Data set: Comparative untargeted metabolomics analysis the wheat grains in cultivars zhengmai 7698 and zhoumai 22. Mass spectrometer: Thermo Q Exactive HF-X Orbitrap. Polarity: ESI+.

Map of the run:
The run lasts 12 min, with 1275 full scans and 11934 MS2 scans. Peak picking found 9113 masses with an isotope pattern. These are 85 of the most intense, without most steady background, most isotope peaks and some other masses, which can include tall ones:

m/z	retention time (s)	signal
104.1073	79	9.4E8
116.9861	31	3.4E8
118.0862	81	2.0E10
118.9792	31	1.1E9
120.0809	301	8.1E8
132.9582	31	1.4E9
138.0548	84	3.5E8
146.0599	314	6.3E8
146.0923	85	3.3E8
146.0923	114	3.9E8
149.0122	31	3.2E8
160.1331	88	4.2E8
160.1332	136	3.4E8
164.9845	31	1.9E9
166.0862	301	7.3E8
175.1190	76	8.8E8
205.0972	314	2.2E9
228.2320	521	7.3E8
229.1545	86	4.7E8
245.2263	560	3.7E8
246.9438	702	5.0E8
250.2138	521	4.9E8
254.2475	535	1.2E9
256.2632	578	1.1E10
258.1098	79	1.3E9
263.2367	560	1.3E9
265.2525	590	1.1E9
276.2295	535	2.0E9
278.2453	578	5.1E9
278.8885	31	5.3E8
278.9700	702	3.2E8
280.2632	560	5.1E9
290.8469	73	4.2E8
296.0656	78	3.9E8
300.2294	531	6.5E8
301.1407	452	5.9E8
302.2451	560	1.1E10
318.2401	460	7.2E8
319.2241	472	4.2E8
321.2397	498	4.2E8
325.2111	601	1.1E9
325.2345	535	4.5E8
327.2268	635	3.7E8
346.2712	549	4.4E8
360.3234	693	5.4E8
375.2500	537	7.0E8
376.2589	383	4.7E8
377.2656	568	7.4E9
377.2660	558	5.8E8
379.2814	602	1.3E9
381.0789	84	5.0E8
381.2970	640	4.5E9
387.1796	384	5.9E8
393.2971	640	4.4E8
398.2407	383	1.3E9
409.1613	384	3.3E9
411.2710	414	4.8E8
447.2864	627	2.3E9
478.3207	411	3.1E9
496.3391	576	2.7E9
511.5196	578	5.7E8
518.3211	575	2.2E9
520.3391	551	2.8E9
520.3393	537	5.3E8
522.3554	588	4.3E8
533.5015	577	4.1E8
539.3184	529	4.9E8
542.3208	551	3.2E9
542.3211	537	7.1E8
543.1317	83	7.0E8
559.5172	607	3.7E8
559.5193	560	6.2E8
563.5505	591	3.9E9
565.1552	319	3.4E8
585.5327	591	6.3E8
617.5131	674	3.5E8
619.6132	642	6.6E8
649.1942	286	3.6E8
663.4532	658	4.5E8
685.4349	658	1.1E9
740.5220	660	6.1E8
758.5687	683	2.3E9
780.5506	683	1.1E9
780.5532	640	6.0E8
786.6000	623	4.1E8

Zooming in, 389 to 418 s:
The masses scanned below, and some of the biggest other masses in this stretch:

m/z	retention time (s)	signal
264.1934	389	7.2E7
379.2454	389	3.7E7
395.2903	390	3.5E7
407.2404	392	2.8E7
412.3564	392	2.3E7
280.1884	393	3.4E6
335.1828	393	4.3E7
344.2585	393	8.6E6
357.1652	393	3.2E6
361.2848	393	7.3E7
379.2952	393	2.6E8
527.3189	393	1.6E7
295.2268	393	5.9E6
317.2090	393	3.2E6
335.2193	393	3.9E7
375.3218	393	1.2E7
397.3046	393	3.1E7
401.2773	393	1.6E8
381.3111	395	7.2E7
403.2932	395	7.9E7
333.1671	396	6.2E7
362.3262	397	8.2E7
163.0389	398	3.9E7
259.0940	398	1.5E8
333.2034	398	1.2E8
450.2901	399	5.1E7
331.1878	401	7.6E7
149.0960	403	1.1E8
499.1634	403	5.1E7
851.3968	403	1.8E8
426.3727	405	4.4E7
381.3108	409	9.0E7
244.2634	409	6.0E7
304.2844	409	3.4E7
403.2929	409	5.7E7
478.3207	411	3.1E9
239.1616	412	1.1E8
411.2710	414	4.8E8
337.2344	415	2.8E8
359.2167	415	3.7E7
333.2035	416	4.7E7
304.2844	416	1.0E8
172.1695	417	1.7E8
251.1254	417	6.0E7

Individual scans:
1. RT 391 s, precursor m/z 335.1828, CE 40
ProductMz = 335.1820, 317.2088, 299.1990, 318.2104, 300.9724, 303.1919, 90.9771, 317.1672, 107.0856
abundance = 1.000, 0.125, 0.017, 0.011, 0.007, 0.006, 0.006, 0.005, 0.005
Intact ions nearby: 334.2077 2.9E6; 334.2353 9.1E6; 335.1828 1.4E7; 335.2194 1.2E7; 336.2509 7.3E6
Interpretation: Best ion formula, uncertain: C17H28NaO5+. The call may need more than this one scan. The spectrum may be mixed.

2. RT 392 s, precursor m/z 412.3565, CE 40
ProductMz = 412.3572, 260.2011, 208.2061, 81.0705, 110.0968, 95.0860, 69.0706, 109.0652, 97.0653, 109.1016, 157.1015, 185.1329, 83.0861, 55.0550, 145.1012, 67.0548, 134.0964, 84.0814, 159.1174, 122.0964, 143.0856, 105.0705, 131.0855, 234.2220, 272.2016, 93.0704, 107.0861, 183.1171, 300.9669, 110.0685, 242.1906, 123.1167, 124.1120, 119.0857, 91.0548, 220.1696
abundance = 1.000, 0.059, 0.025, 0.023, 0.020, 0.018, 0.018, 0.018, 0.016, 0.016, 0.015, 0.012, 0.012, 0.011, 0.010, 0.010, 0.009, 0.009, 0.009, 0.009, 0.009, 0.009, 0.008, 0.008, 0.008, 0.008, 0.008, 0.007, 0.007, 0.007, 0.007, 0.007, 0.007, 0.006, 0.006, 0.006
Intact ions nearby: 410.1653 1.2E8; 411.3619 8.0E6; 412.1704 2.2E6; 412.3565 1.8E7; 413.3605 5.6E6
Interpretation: Assigned ions: 260.2011 C17H26NO+, 208.2061 C14H26N+. Best ion formula, uncertain: C28H46NO+. Confidence 0.63.

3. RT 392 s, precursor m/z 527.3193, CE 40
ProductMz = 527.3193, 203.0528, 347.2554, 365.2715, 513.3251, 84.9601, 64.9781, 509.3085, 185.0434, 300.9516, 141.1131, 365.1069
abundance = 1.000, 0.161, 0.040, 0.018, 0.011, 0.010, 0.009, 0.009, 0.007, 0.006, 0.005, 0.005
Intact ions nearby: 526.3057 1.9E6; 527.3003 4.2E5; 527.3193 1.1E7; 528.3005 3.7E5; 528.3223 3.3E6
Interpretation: Assigned ions: 509.3085 C26H46NaO8+, 347.2554 C20H36NaO3+, 203.0528 C6H12NaO6+. Ion C26H48NaO9+, likely [M+Na]+ of C26H48O9; structure open. Confidence 0.91.

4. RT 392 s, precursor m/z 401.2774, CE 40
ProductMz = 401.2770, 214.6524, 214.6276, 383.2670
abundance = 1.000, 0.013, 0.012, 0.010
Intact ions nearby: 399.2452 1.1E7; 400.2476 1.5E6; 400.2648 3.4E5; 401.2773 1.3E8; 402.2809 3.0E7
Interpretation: Mass differences fit H2O to 383.2670. Best ion formula, uncertain: C22H38N2NaO3+. A better scan would help confirm this.

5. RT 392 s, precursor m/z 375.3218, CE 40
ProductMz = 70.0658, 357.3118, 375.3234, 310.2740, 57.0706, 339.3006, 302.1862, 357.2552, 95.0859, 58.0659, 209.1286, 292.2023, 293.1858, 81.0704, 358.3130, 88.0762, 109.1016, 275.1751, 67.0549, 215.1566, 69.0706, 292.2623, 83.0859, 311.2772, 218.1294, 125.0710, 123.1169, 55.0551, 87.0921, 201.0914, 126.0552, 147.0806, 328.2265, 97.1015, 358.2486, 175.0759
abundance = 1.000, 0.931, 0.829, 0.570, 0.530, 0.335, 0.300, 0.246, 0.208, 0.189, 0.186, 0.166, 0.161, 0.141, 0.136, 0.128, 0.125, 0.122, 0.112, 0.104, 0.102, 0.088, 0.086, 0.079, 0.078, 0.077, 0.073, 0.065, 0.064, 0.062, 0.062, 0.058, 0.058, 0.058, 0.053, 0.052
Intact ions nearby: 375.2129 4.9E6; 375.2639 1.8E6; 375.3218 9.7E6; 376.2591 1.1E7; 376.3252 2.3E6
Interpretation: Peaks explained: 357.3118 C20H41N2O3+, 70.0658 C4H8N+. Best ion formula, uncertain: C20H43N2O4+. Confidence 0.63.

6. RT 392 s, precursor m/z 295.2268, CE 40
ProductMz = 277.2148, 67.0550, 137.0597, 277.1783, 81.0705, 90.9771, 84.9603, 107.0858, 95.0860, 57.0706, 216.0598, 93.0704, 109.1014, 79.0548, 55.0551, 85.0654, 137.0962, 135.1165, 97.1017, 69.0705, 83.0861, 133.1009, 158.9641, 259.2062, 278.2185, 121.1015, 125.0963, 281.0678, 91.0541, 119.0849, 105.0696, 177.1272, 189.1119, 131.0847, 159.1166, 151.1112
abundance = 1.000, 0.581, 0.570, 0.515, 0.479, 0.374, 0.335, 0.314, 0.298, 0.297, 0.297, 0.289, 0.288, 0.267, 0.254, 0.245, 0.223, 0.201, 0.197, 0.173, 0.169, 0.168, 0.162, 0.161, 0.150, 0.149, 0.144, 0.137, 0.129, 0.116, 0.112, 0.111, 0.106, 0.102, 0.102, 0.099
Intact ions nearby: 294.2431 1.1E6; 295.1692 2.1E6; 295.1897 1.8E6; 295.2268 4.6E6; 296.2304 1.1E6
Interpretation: Assigned ions: 137.0597 C8H9O2+, 81.0705 C6H9+, 67.0550 C5H7+. The ion is C18H31O3+. Confidence 1.00. The spectrum may be mixed.

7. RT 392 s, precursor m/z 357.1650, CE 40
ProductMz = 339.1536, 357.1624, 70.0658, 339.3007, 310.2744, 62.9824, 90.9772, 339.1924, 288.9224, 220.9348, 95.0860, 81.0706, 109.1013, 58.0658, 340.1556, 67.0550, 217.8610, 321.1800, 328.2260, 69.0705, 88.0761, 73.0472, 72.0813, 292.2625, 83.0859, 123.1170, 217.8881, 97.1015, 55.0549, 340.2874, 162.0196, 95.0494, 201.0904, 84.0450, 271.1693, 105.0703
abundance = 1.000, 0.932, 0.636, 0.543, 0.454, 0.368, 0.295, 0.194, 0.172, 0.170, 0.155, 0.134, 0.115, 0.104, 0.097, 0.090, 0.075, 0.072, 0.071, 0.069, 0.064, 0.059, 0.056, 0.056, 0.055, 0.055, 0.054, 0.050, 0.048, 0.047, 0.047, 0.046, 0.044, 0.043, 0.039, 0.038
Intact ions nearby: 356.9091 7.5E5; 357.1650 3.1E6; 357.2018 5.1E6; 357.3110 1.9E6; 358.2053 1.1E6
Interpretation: Small ions: 109.1013 C8H13+, 95.0860 C7H11+, 81.0706 C6H9+, 70.0658 C4H8N+, 58.0658 C3H8N+. Commonly read as 70.0658 (proline immonium), though other structures fit. Formula: undetermined. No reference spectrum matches. The spectrum may be mixed.

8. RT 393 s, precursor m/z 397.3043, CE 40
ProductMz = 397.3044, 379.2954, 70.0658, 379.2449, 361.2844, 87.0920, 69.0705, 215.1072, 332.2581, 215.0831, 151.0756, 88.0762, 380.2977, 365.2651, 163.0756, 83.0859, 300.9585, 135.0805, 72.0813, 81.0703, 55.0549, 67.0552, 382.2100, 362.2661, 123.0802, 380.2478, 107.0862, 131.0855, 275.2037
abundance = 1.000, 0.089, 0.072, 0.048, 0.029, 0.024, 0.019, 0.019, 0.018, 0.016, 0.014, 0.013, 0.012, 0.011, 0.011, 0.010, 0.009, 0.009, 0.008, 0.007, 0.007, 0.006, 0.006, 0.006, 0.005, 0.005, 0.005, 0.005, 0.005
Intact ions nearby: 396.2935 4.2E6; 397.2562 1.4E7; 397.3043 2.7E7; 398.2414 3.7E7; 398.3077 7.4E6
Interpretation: Mass differences fit H2O to 379.2954, 2 H2O to 361.2844. Small ions: 88.0762 C4H10NO+, 87.0920 C4H11N2+, 83.0859 C6H11+, 70.0658 C4H8N+, 69.0705 C5H9+. Commonly read as 70.0658 (proline immonium), though other structures fit. Formula: undetermined. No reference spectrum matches.

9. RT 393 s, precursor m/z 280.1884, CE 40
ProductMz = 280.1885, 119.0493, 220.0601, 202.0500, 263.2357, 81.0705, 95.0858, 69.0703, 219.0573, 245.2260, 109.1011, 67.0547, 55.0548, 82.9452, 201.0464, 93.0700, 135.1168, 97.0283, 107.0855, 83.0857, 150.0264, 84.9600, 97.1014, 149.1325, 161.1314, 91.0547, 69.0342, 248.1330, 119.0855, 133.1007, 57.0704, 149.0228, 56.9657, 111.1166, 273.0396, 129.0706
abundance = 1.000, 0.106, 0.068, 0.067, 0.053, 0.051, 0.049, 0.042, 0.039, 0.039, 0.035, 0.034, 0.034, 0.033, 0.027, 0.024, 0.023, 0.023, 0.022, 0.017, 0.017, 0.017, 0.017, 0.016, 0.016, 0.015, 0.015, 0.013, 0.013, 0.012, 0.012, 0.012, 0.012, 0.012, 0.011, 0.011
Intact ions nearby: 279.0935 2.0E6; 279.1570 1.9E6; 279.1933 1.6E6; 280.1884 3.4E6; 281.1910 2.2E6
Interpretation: Small ions: 109.1011 C8H13+, 95.0858 C7H11+, 81.0705 C6H9+, 69.0703 C5H9+, 67.0547 C5H7+. Formula: undetermined. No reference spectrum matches.

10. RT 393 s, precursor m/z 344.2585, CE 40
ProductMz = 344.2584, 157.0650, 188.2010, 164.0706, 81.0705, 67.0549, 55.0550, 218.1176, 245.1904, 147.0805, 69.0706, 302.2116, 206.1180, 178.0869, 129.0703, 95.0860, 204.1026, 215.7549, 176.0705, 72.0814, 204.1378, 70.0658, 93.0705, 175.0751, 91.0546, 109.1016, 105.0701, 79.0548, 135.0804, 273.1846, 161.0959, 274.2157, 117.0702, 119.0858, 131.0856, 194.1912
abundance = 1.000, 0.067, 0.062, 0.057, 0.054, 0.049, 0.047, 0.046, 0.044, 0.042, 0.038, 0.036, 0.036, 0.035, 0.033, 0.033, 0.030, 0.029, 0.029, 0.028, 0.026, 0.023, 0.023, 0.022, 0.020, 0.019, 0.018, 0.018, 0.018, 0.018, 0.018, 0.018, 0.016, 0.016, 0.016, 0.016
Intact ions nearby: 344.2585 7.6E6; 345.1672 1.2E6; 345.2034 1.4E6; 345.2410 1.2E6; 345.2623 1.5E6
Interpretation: Assigned product ions: 188.2010 C11H26NO+, 164.0706 C9H10NO2+, 157.0650 C11H9O+. Best ion formula, uncertain: C22H34NO2+. Confidence 0.81.

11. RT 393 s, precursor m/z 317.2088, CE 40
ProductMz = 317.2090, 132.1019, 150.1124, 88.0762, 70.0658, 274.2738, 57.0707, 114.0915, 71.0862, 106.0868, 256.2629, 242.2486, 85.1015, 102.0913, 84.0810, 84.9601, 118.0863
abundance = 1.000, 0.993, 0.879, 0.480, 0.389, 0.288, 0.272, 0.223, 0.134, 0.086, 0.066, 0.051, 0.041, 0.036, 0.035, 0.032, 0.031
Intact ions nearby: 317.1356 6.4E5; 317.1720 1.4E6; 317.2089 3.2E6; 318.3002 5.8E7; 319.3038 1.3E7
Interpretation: Small ions: 150.1124 C6H16NO3+, 132.1019 C6H14NO2+, 88.0762 C4H10NO+, 70.0658 C4H8N+, 57.0707 C4H9+. Commonly read as 70.0658 (proline immonium), though other structures fit. Formula: undetermined. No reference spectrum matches.

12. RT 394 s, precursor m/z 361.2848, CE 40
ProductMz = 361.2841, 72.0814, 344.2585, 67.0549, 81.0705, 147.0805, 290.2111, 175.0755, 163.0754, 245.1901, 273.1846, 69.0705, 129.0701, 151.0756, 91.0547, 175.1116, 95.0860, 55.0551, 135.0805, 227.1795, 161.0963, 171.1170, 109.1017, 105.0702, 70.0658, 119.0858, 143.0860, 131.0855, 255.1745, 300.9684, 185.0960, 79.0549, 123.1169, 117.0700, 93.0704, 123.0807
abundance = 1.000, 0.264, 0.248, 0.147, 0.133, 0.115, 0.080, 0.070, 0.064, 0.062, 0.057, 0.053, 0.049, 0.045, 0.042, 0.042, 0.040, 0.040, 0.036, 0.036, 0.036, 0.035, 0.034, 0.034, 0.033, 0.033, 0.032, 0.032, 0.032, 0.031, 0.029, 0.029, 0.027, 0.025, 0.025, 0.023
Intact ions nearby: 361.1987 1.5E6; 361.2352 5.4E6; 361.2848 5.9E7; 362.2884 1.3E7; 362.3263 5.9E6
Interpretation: Peaks explained: 344.2585 C22H34NO2+, 72.0814 C4H10N+. The ion is C22H37N2O2+. Confidence 0.99.

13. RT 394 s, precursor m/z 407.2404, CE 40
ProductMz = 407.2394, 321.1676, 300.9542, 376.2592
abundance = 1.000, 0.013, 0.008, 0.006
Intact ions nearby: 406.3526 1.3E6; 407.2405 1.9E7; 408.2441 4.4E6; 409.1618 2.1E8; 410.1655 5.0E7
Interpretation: Best ion formula, uncertain: C21H36NaO6+.

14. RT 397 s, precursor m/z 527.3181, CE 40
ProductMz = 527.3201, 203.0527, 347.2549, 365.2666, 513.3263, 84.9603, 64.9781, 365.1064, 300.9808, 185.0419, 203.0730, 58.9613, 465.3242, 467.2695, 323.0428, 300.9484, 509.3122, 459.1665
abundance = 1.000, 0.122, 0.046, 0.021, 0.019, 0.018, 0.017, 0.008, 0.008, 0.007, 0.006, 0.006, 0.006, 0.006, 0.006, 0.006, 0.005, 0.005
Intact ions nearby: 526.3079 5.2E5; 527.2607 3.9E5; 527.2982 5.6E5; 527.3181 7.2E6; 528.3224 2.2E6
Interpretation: Assigned product ions: 365.2666 C20H38NaO4+, 203.0527 C6H12NaO6+, 185.0419 C6H10NaO5+. Ion C26H48NaO9+, likely [M+Na]+ of C26H48O9; structure open. Confidence 0.91.

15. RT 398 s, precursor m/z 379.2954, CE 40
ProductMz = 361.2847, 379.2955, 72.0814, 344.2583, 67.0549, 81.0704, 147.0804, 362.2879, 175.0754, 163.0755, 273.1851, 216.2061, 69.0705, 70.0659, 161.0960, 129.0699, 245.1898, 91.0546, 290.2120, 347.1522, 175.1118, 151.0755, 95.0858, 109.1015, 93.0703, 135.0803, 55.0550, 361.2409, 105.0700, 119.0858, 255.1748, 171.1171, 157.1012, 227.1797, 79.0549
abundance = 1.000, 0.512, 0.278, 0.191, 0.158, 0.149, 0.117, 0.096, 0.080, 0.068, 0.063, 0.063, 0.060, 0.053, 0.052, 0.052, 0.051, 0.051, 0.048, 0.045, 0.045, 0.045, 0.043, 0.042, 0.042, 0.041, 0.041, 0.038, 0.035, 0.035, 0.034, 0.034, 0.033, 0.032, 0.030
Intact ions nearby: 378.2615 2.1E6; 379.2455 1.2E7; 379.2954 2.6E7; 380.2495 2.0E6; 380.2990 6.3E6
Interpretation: Assigned product ions: 361.2847 C22H37N2O2+, 344.2583 C22H34NO2+, 72.0814 C4H10N+, 67.0549 C5H7+. Best ion formula, uncertain: C22H39N2O3+. Confidence 0.78.

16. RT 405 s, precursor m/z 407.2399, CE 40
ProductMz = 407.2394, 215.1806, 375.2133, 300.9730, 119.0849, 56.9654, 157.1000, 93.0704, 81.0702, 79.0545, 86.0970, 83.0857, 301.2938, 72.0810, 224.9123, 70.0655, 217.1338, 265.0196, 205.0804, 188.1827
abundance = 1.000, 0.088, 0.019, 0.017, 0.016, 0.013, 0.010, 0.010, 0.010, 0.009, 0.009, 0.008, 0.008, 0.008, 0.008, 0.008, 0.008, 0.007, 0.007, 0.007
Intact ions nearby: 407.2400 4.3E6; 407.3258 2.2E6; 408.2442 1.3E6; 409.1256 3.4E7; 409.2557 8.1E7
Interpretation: Best ion formula, uncertain: C21H36NaO6+. A better scan would help confirm this. Confidence 0.74.

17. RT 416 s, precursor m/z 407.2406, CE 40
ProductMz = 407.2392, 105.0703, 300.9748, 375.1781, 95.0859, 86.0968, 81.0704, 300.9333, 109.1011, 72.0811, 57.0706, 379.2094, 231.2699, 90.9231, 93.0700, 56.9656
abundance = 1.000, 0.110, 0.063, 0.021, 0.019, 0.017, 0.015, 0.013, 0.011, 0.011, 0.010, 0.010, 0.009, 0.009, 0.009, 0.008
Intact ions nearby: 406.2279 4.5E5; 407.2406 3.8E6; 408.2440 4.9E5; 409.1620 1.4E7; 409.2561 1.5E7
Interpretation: Small ions: 109.1011 C8H13+, 105.0703 C8H9+, 95.0859 C7H11+, 86.0968 C5H12N+, 81.0704 C6H9+. Commonly read as 86.0968 (leucine or isoleucine immonium), though other structures fit. Formula: undetermined. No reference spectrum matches.

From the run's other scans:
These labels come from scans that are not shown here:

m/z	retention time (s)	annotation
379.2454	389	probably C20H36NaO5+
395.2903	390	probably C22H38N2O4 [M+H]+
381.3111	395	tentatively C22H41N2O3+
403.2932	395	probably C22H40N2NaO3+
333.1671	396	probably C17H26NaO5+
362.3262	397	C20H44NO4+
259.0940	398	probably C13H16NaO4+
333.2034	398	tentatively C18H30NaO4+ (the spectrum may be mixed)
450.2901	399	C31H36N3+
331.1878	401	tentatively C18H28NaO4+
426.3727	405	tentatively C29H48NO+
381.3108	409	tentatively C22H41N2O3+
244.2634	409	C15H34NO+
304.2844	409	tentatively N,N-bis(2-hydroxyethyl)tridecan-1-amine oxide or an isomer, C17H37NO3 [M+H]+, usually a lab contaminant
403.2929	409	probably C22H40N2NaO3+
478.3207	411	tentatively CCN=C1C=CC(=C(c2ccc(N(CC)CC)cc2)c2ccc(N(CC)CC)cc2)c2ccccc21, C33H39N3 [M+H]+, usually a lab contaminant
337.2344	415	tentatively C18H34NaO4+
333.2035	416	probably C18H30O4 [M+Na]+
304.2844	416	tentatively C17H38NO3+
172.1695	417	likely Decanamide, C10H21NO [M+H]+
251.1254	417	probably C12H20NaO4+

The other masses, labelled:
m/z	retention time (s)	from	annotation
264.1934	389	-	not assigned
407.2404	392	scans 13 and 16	tentatively C21H36NaO6+
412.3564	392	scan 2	tentatively C28H46NO+
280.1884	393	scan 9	not assigned
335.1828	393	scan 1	tentatively C17H28NaO5+ (the spectrum may be mixed)
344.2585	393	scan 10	tentatively C22H34NO2+
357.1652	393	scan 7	not assigned
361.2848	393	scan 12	C22H37N2O2+
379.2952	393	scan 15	tentatively C22H39N2O3+
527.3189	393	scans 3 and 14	probably C26H48O9 [M+Na]+
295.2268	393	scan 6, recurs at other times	C18H31O3+ (the spectrum may be mixed) (perhaps background, or a peak's tail)
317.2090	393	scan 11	not assigned
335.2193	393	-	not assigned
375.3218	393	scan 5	tentatively C20H43N2O4+
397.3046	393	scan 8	not assigned
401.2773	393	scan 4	tentatively C22H38N2NaO3+
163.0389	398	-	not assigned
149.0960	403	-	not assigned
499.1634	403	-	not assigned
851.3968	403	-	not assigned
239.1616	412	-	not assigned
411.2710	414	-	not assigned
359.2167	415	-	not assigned